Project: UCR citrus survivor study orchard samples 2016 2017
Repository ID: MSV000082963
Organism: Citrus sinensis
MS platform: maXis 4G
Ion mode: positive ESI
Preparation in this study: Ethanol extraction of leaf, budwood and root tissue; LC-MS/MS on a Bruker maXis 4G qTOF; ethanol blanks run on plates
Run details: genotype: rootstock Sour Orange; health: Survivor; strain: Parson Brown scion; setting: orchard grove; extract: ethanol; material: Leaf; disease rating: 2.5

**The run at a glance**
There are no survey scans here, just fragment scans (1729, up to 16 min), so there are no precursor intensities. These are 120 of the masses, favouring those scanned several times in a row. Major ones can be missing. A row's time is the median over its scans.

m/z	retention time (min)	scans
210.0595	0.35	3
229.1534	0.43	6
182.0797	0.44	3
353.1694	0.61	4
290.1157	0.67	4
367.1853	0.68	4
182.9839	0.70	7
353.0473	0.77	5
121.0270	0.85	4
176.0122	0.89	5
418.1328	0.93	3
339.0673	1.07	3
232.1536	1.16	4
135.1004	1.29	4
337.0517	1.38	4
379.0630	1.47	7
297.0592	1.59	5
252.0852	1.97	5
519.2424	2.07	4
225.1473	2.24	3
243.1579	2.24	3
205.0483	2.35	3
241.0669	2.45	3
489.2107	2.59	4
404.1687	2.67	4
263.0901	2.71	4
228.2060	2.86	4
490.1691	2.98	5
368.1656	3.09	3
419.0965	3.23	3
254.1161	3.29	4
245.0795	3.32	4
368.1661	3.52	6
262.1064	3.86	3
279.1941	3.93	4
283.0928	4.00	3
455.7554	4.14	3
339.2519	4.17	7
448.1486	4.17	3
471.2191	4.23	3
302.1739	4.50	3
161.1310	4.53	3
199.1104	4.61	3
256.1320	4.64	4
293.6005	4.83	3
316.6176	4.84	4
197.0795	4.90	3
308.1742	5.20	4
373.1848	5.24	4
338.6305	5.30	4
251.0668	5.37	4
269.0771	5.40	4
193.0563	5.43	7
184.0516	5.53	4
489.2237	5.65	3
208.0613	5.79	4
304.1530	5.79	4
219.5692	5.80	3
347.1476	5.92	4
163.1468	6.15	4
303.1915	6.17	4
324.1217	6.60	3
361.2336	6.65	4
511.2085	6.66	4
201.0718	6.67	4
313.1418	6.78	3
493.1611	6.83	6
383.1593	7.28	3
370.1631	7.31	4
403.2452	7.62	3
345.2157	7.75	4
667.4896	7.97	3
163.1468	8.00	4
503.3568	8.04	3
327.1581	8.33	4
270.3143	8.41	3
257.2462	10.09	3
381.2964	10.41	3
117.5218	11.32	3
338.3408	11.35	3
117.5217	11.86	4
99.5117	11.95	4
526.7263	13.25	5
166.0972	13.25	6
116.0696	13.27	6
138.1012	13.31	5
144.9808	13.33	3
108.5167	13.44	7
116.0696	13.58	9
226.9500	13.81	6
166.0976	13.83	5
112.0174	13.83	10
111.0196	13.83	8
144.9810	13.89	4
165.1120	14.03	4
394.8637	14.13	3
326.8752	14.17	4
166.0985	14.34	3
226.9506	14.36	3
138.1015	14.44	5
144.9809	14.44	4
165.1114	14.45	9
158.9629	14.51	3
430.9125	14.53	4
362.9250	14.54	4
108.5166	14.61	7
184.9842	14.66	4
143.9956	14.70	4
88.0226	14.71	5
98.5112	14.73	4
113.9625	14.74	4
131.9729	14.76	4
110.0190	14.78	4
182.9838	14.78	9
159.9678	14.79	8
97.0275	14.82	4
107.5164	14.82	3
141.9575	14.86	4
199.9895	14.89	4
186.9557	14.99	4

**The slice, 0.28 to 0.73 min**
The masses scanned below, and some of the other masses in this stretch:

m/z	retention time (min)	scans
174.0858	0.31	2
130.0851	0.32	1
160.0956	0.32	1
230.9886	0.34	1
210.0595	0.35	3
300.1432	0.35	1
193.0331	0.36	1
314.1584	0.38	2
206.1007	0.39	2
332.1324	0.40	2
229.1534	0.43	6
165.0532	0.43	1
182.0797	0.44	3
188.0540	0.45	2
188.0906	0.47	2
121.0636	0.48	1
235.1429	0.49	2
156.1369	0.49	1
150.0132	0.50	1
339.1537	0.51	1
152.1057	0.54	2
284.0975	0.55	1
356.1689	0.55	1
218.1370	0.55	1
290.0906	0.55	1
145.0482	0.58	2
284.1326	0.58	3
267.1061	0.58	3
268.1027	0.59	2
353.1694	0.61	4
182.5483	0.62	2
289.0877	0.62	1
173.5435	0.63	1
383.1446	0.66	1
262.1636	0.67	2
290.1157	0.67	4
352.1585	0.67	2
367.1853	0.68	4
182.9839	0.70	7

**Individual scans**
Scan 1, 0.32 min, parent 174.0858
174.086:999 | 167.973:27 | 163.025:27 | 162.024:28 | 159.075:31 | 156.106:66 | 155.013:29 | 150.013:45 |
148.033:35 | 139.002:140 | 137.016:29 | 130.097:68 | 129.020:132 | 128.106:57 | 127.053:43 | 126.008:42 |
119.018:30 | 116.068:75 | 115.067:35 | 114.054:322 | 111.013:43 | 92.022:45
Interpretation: Low-mass fragments fit 116.068 C5H10NO2+, 114.054 C5H8NO2+.

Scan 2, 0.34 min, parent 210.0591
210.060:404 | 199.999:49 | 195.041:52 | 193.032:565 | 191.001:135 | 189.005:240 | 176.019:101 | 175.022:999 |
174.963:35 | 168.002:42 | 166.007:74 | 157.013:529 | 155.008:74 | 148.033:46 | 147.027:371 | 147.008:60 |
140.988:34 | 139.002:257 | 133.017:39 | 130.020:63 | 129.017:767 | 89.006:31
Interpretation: [M+NH4]+ of C6H8O7, probably Citric acid, O=C(O)CC(O)(CC(=O)O)C(=O)O.
Peak formulas, by exact mass:
- 210.060 = C6H12NO7+ precursor
- 193.032 = C6H9O7+
- 176.019 = C5H6NO6+
- 175.022 = C6H7O6+
- 157.013 = C6H5O5+
- 147.027 = C5H7O5+
- 129.017 = C5H5O4+
Possible structures for C6H8O7 [M+NH4]+ (probability):
- Citric acid, O=C(O)CC(O)(CC(=O)O)C(=O)O 0.78
- Isocitric acid, O=C(O)CC(C(=O)O)C(O)C(=O)O 0.03
- none of these 0.19

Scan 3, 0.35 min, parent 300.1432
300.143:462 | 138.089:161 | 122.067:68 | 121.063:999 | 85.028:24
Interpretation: Ion C14H22NO6+, likely [M+H]+ of C14H21NO6; structure open.
Peak formulas, by exact mass:
- 300.143 = C14H22NO6+ precursor
- 138.089 = C8H12NO+
- 121.063 = C8H9O+
Possible structures for C14H21NO6 [M+H]+ (probability):
- NCCc1ccc(OC2OC(CO)C(O)C(O)C2O)cc1 (in silico) 0.15
- none of these 0.85

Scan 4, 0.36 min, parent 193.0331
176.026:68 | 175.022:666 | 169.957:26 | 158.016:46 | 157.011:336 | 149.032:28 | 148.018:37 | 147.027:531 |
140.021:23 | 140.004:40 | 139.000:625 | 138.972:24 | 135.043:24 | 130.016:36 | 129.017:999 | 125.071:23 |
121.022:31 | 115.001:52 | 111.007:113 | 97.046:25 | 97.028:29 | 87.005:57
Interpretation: Elutes with scan 2, and the two masses fit one molecule, C6H8O7, as [M+NH4]+ there and [M+H]+ here. C6H8O7, seen as [M+H]+. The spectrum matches Citric acid, OC(=O)CC(O)(CC(=O)O)C(=O)O (MSI level 2).
Peak formulas, by exact mass:
- 175.022 = C6H7O6+
- 157.011 = C6H5O5+
- 147.027 = C5H7O5+
- 129.017 = C5H5O4+
- 111.007 = C5H3O3+

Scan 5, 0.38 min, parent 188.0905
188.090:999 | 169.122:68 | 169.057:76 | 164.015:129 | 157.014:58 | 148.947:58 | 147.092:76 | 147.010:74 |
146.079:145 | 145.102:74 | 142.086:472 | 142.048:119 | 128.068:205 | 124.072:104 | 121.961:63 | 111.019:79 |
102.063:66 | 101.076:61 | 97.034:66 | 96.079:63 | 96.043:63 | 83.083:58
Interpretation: Best ion formula, uncertain: C8H14NO4+.

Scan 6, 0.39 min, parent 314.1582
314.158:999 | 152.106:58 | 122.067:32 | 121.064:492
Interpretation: Ion C15H24NO6+, likely [M+H]+ of C15H23NO6; structure open.
Peak formulas, by exact mass:
- 314.158 = C15H24NO6+ precursor
- 152.106 = C9H14NO+
- 121.064 = C8H9O+
Possible structures for C15H23NO6 [M+H]+ (probability):
- CNCCc1ccc(OC2OC(CO)C(O)C(O)C2O)cc1 (in silico) 0.23
- none of these 0.77

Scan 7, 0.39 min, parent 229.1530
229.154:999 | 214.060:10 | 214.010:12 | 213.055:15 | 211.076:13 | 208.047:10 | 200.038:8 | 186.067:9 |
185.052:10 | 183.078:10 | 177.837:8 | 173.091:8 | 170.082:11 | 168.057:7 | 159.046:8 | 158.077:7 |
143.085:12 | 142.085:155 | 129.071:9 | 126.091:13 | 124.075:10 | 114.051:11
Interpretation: [M]+ of C11H21N2O3; best candidate, uncertain: Tmap, CC(C(=O)N1CCCC1C(=O)[O-])[N+](C)(C)C. A better scan would help confirm this.
Peak formulas, by exact mass:
- 229.154 = C11H21N2O3+ precursor
- 173.091 = C7H13N2O3+
- 142.085 = C7H12NO2+
- 126.091 = C7H12NO+
- 124.075 = C7H10NO+
Possible structures for C11H20N2O3 [M]+ (probability):
- Tmap, CC(C(=O)N1CCCC1C(=O)[O-])[N+](C)(C)C 0.63
- none of these 0.37

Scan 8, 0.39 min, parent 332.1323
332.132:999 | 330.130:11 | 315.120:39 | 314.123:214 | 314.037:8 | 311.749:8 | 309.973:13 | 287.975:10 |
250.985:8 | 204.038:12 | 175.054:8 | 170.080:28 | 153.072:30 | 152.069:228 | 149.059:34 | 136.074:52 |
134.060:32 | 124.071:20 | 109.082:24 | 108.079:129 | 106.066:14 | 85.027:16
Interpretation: Tentatively Pyridoxine + O-Hex, Cc1ncc(COC2OC(CO)C(O)C(O)C2O)c(CO)c1O or a related isomer (C14H21NO8, [M+H]+).
Peak formulas, by exact mass:
- 332.132 = C14H22NO8+ precursor
- 314.123 = C14H20NO7+
- 170.080 = C8H12NO3+
- 152.069 = C8H10NO2+
- 149.059 = C9H9O2+
- 136.074 = C8H10NO+
- 134.060 = C8H8NO+
- 108.079 = C7H10N+
- 85.027 = C4H5O2+
Possible structures for C14H21NO8 [M+H]+ (probability):
- Pyridoxine + O-Hex, Cc1ncc(COC2OC(CO)C(O)C(O)C2O)c(CO)c1O 0.23
- Cc1ncc(COCC2OC(O)C(O)C(O)C2O)c(CO)c1O 0.06
- Cc1ncc(COC2(CO)OC(CO)C(O)C2O)c(CO)c1O 0.04
- none of these 0.67

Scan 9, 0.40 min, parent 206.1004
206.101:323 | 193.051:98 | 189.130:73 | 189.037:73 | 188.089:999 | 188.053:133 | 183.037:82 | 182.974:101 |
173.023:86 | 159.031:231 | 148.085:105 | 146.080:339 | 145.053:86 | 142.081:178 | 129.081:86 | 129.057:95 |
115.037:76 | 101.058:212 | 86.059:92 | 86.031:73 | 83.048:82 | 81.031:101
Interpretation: Ion C8H16NO5+, likely [M+H]+ of C8H15NO5; structure open. A better scan would help confirm this.
Peak formulas, by exact mass:
- 206.101 = C8H16NO5+ precursor
- 188.089 = C8H14NO4+
- 146.080 = C6H12NO3+
- 115.037 = C5H7O3+
- 101.058 = C5H9O2+
- 86.059 = C4H8NO+
- 83.048 = C5H7O+

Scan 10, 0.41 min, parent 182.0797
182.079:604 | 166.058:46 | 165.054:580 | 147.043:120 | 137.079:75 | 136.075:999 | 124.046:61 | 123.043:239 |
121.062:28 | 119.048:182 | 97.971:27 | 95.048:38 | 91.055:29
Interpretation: Level 2: Tyrosine | C9H11NO3 | [M+H]+ | NC(Cc1ccc(O)cc1)C(=O)O.
Peak formulas, by exact mass:
- 182.079 = C9H12NO3+ precursor
- 165.054 = C9H9O3+
- 147.043 = C9H7O2+
- 136.075 = C8H10NO+
- 123.043 = C7H7O2+
- 119.048 = C8H7O+
- 95.048 = C6H7O+

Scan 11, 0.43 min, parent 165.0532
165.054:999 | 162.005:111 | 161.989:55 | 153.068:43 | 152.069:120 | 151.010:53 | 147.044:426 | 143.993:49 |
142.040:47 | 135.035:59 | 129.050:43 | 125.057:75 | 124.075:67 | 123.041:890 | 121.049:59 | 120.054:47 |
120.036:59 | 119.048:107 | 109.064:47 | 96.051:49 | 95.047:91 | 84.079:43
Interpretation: Appears at about the same time as scan 10, and together they fit one molecule, C9H11NO3, as [M+H]+ there and [M+H-NH3]+ here. That would make the ion C9H9O3+.

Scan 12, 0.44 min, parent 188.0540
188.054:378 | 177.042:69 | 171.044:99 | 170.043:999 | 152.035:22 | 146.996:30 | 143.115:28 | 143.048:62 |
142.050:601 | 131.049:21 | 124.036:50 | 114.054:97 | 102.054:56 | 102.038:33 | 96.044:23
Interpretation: Composition C7H10NO5+; not identified further.
Peak formulas, by exact mass:
- 188.054 = C7H10NO5+ precursor
- 170.043 = C7H8NO4+
- 142.050 = C6H8NO3+
- 114.054 = C5H8NO2+
- 102.054 = C4H8NO2+
Possible structures for C7H9NO5 [M+H]+ (probability):
- Macpca, O=C(O)CC(=O)NC1(C(=O)O)CC1 0.24
- none of these 0.76

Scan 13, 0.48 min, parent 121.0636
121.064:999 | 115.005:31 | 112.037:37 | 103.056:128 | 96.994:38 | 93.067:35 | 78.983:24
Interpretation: Composition C8H9O+; not identified further. A better scan would help confirm this.

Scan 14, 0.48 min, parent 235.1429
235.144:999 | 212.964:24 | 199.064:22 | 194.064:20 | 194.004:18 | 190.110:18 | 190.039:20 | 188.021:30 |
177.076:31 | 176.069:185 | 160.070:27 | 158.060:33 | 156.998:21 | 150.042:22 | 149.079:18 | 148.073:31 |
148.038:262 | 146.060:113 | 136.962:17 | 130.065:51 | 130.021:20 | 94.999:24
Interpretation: Ion C13H19N2O2+, likely [M]+ of C13H19N2O2; structure open. A better scan would help confirm this.
Peak formulas, by exact mass:
- 235.144 = C13H19N2O2+ precursor
- 176.069 = C10H10NO2+
- 158.060 = C10H8NO+
- 148.073 = C9H10NO+
- 148.038 = C8H6NO2+
- 146.060 = C9H8NO+
- 130.065 = C9H8N+
Possible structures for C13H19N2O2 [M]+ (probability):
- C[N+](C)(C)CCC1(O)C(=O)Nc2ccccc21 (in silico) 0.16
- none of these 0.84

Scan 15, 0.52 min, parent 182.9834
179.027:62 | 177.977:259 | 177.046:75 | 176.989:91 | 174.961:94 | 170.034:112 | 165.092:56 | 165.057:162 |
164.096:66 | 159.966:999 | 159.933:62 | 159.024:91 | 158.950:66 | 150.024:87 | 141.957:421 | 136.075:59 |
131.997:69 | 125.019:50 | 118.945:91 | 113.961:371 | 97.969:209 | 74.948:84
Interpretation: Likely inorganic or metal-containing ion. A better scan would help confirm this.

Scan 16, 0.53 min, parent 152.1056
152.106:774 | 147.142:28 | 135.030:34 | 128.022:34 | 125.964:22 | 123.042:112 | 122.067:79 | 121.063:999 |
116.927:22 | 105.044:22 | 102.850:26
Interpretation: Best ion formula, uncertain: C9H14NO+. A better scan would help confirm this.
Peak formulas, by exact mass:
- 152.106 = C9H14NO+ precursor
- 121.063 = C8H9O+

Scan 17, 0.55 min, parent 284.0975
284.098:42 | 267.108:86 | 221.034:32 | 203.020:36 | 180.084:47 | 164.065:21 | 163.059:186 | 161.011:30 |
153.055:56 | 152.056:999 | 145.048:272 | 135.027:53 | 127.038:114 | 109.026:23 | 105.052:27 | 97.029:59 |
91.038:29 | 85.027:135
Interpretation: Tentatively Guanosine, Nc1nc2c(ncn2C2OC(CO)C(O)C2O)c(=O)[nH]1 or a related isomer (C10H13N5O5, [M+H]+).
Peak formulas, by exact mass:
- 163.059 = C6H11O5+
- 152.056 = C5H6N5O+
- 145.048 = C6H9O4+
- 135.027 = C4H7O5+
- 127.038 = C6H7O3+
- 85.027 = C4H5O2+
Possible structures for C10H13N5O5 [M+H]+ (probability):
- Crotonoside, Nc1nc(O)nc2c1ncn2C1OC(CO)C(O)C1O 0.05
- Guanosine, Nc1nc2c(ncn2C2OC(CO)C(O)C2O)c(=O)[nH]1 0.05
- none of these 0.90

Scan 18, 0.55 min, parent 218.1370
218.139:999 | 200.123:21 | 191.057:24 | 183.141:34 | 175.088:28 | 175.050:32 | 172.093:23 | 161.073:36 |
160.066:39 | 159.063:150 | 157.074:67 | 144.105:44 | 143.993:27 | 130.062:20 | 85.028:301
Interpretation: Composition C10H20NO4+; not identified further.
Peak formulas, by exact mass:
- 218.139 = C10H20NO4+ precursor
- 159.063 = C7H11O4+
- 85.028 = C4H5O2+

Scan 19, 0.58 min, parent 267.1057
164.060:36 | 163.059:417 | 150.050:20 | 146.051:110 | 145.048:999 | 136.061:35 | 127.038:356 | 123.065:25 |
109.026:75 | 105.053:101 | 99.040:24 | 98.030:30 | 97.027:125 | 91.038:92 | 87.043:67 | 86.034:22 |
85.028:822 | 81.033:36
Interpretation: Best ion formula, uncertain: C10H19O8+.
Peak formulas, by exact mass:
- 163.059 = C6H11O5+
- 145.048 = C6H9O4+
- 127.038 = C6H7O3+
- 109.026 = C6H5O2+
- 105.053 = C4H9O3+
- 97.027 = C5H5O2+
- 91.038 = C3H7O3+
- 87.043 = C4H7O2+
- 85.028 = C4H5O2+

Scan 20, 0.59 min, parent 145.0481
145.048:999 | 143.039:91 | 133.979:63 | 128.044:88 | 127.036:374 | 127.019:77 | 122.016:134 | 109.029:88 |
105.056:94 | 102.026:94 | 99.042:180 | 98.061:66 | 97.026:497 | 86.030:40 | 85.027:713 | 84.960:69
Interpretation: Composition C6H9O4+; not identified further. A better scan would help confirm this.

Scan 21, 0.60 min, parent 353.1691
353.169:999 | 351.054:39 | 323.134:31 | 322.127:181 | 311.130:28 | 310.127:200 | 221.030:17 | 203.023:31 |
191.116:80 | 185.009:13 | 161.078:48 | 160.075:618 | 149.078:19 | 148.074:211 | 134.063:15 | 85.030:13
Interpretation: Tentatively CNCCc1c[nH]c2ccc(OC3OC(CO)C(O)C(O)C3O)cc12 or a related isomer (C17H24N2O6, [M+H]+).
Peak formulas, by exact mass:
- 353.169 = C17H25N2O6+ precursor
- 322.127 = C16H20NO6+
- 310.127 = C15H20NO6+
- 191.116 = C11H15N2O+
- 160.075 = C10H10NO+
- 148.074 = C9H10NO+

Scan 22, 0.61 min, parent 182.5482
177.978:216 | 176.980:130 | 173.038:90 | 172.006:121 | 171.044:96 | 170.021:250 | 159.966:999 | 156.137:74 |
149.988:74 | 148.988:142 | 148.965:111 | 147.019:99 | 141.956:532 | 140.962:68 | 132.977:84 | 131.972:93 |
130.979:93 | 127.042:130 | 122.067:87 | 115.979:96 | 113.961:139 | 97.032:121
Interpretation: Likely inorganic or metal-containing ion.

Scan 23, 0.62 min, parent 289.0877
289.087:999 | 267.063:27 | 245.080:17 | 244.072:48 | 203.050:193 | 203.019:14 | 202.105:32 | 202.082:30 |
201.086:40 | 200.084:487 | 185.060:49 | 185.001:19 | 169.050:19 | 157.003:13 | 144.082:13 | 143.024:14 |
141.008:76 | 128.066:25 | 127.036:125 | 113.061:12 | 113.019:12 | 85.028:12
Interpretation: Composition C10H18NaO8+; not identified further. A better scan would help confirm this.

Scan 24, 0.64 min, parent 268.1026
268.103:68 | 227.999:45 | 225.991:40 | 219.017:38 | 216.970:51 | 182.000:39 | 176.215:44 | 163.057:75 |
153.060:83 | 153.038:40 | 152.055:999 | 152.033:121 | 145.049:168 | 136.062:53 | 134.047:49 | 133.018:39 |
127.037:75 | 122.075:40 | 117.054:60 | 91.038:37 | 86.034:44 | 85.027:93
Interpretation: Ion C10H14N5O4+, likely [M+H]+ of C10H13N5O4; structure open.
Peak formulas, by exact mass:
- 268.103 = C10H14N5O4+ precursor
- 152.055 = C5H6N5O+
- 152.033 = C7H6NO3+
- 127.037 = C6H7O3+
- 117.054 = C5H9O3+
- 85.027 = C4H5O2+
Possible structures for C10H13N5O4 [M+H]+ (probability):
- 2'-Deoxyguanosine, N=c1nc(O)c2ncn(C3CC(O)C(CO)O3)c2[nH]1 0.44
- none of these 0.56

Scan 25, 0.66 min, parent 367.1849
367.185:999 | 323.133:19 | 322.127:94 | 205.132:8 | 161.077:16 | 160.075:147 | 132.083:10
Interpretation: Tentatively CN(C)CCc1c[nH]c2ccc(OC3OC(CO)C(O)C(O)C3O)cc12 or a related isomer (C18H26N2O6, [M+H]+).
Peak formulas, by exact mass:
- 367.185 = C18H27N2O6+ precursor
- 322.127 = C16H20NO6+
- 205.132 = C12H17N2O+
- 160.075 = C10H10NO+

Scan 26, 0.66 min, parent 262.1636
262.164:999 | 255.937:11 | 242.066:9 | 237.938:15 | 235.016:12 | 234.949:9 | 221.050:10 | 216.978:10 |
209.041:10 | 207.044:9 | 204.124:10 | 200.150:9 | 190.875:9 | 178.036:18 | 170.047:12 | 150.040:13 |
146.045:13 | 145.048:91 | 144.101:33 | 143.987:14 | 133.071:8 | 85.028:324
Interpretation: CAR 5:0;O, C12H23NO5, [M+H]+; acylcarnitine by its class-specific fragments.
Peak formulas, by exact mass:
- 262.164 = C12H24NO5+ precursor
- 145.048 = C6H9O4+
- 144.101 = C7H14NO2+
- 85.028 = C4H5O2+

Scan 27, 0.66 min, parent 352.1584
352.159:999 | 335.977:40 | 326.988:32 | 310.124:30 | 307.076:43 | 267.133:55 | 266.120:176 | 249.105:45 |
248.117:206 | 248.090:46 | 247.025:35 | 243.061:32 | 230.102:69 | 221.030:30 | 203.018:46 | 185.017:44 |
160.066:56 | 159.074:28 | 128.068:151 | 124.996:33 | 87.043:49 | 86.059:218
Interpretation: Low-mass fragments fit 87.043 C4H7O2+, 86.059 C4H8NO+.

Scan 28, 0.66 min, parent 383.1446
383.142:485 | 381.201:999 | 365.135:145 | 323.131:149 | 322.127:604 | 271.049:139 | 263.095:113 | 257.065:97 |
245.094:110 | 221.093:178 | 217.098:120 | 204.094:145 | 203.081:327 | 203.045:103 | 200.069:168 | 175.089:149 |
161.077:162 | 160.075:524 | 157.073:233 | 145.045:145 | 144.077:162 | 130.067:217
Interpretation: Ion C17H23N2O8+, likely [M+H]+ of C17H22N2O8; structure open. A better scan would help confirm this.
Peak formulas, by exact mass:
- 383.142 = C17H23N2O8+ precursor
- 322.127 = C16H20NO6+
- 245.094 = C6H17N2O8+
- 221.093 = C16H13O+
- 203.081 = C11H11N2O2+
- 203.045 = C10H7N2O3+
- 200.069 = C12H10NO2+
- 160.075 = C10H10NO+

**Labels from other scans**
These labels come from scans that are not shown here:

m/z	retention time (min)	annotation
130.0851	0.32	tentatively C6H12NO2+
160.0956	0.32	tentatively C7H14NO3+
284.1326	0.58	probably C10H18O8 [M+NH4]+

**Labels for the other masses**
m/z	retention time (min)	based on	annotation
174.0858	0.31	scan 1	unknown
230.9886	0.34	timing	probably [M+K]+ of the molecule that gives 193.0331 (putatively Citric acid)
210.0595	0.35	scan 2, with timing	probably [M+NH4]+ of the molecule that gives 193.0331 (putatively Citric acid)
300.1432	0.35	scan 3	probably C14H21NO6 [M+H]+
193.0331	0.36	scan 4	putatively Citric acid, C6H8O7 [M+H]+
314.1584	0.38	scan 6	probably C15H23NO6 [M+H]+
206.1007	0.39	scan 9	probably C8H15NO5 [M+H]+
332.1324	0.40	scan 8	tentatively Pyridoxine + O-Hex or an isomer, C14H21NO8 [M+H]+
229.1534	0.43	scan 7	tentatively Tmap, C11H21N2O3 [M]+
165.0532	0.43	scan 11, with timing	probably [M+H-NH3]+ of the molecule that gives 182.0797 (putatively Tyrosine)
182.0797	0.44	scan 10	putatively Tyrosine, C9H11NO3 [M+H]+
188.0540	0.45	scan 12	C7H10NO5+
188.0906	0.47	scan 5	tentatively C8H14NO4+
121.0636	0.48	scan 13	probably C8H9O+
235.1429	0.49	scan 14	probably C13H19N2O2 [M]+
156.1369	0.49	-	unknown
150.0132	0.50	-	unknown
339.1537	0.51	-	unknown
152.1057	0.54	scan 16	tentatively C9H14NO+
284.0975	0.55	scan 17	tentatively Guanosine or an isomer, C10H13N5O5 [M+H]+
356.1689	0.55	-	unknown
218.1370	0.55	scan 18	C10H20NO4+
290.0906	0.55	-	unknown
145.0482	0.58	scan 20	probably C6H9O4+
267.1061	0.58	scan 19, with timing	probably [M+H]+ of the molecule that gives 284.1326 (C10H18O8)
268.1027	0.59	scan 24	probably C10H13N5O4 [M+H]+
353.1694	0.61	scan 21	tentatively CNCCc1c[nH]c2ccc(OC3OC(CO)C(O)C(O)C3O)cc12 or an isomer, C17H24N2O6 [M+H]+
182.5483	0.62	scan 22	probably an inorganic or metal-containing ion
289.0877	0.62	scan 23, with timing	probably [M+Na]+ of the molecule that gives 284.1326 (C10H18O8)
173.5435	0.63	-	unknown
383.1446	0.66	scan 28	probably C17H22N2O8 [M+H]+
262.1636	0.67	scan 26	CAR 5:0;O, C12H23NO5 [M+H]+
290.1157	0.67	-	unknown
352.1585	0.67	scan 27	unknown
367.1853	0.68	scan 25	tentatively CN(C)CCc1c[nH]c2ccc(OC3OC(CO)C(O)C(O)C3O)cc12 or an isomer, C18H26N2O6 [M+H]+
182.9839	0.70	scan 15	probably an inorganic or metal-containing ion

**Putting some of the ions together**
- At 0.36 min, 3 masses probably come from one molecule, putatively Citric acid (C6H8O7): 193.0331 [M+H]+, 210.0595 [M+NH4]+ and 230.9886 [M+K]+.
- At 0.44 min, 2 masses probably come from one molecule, putatively Tyrosine (C9H11NO3): 182.0797 [M+H]+ and 165.0532 [M+H-NH3]+.
- At 0.58 min, 3 masses probably come from one molecule, C10H18O8: 284.1326 [M+NH4]+, 267.1061 [M+H]+ and 289.0877 [M+Na]+.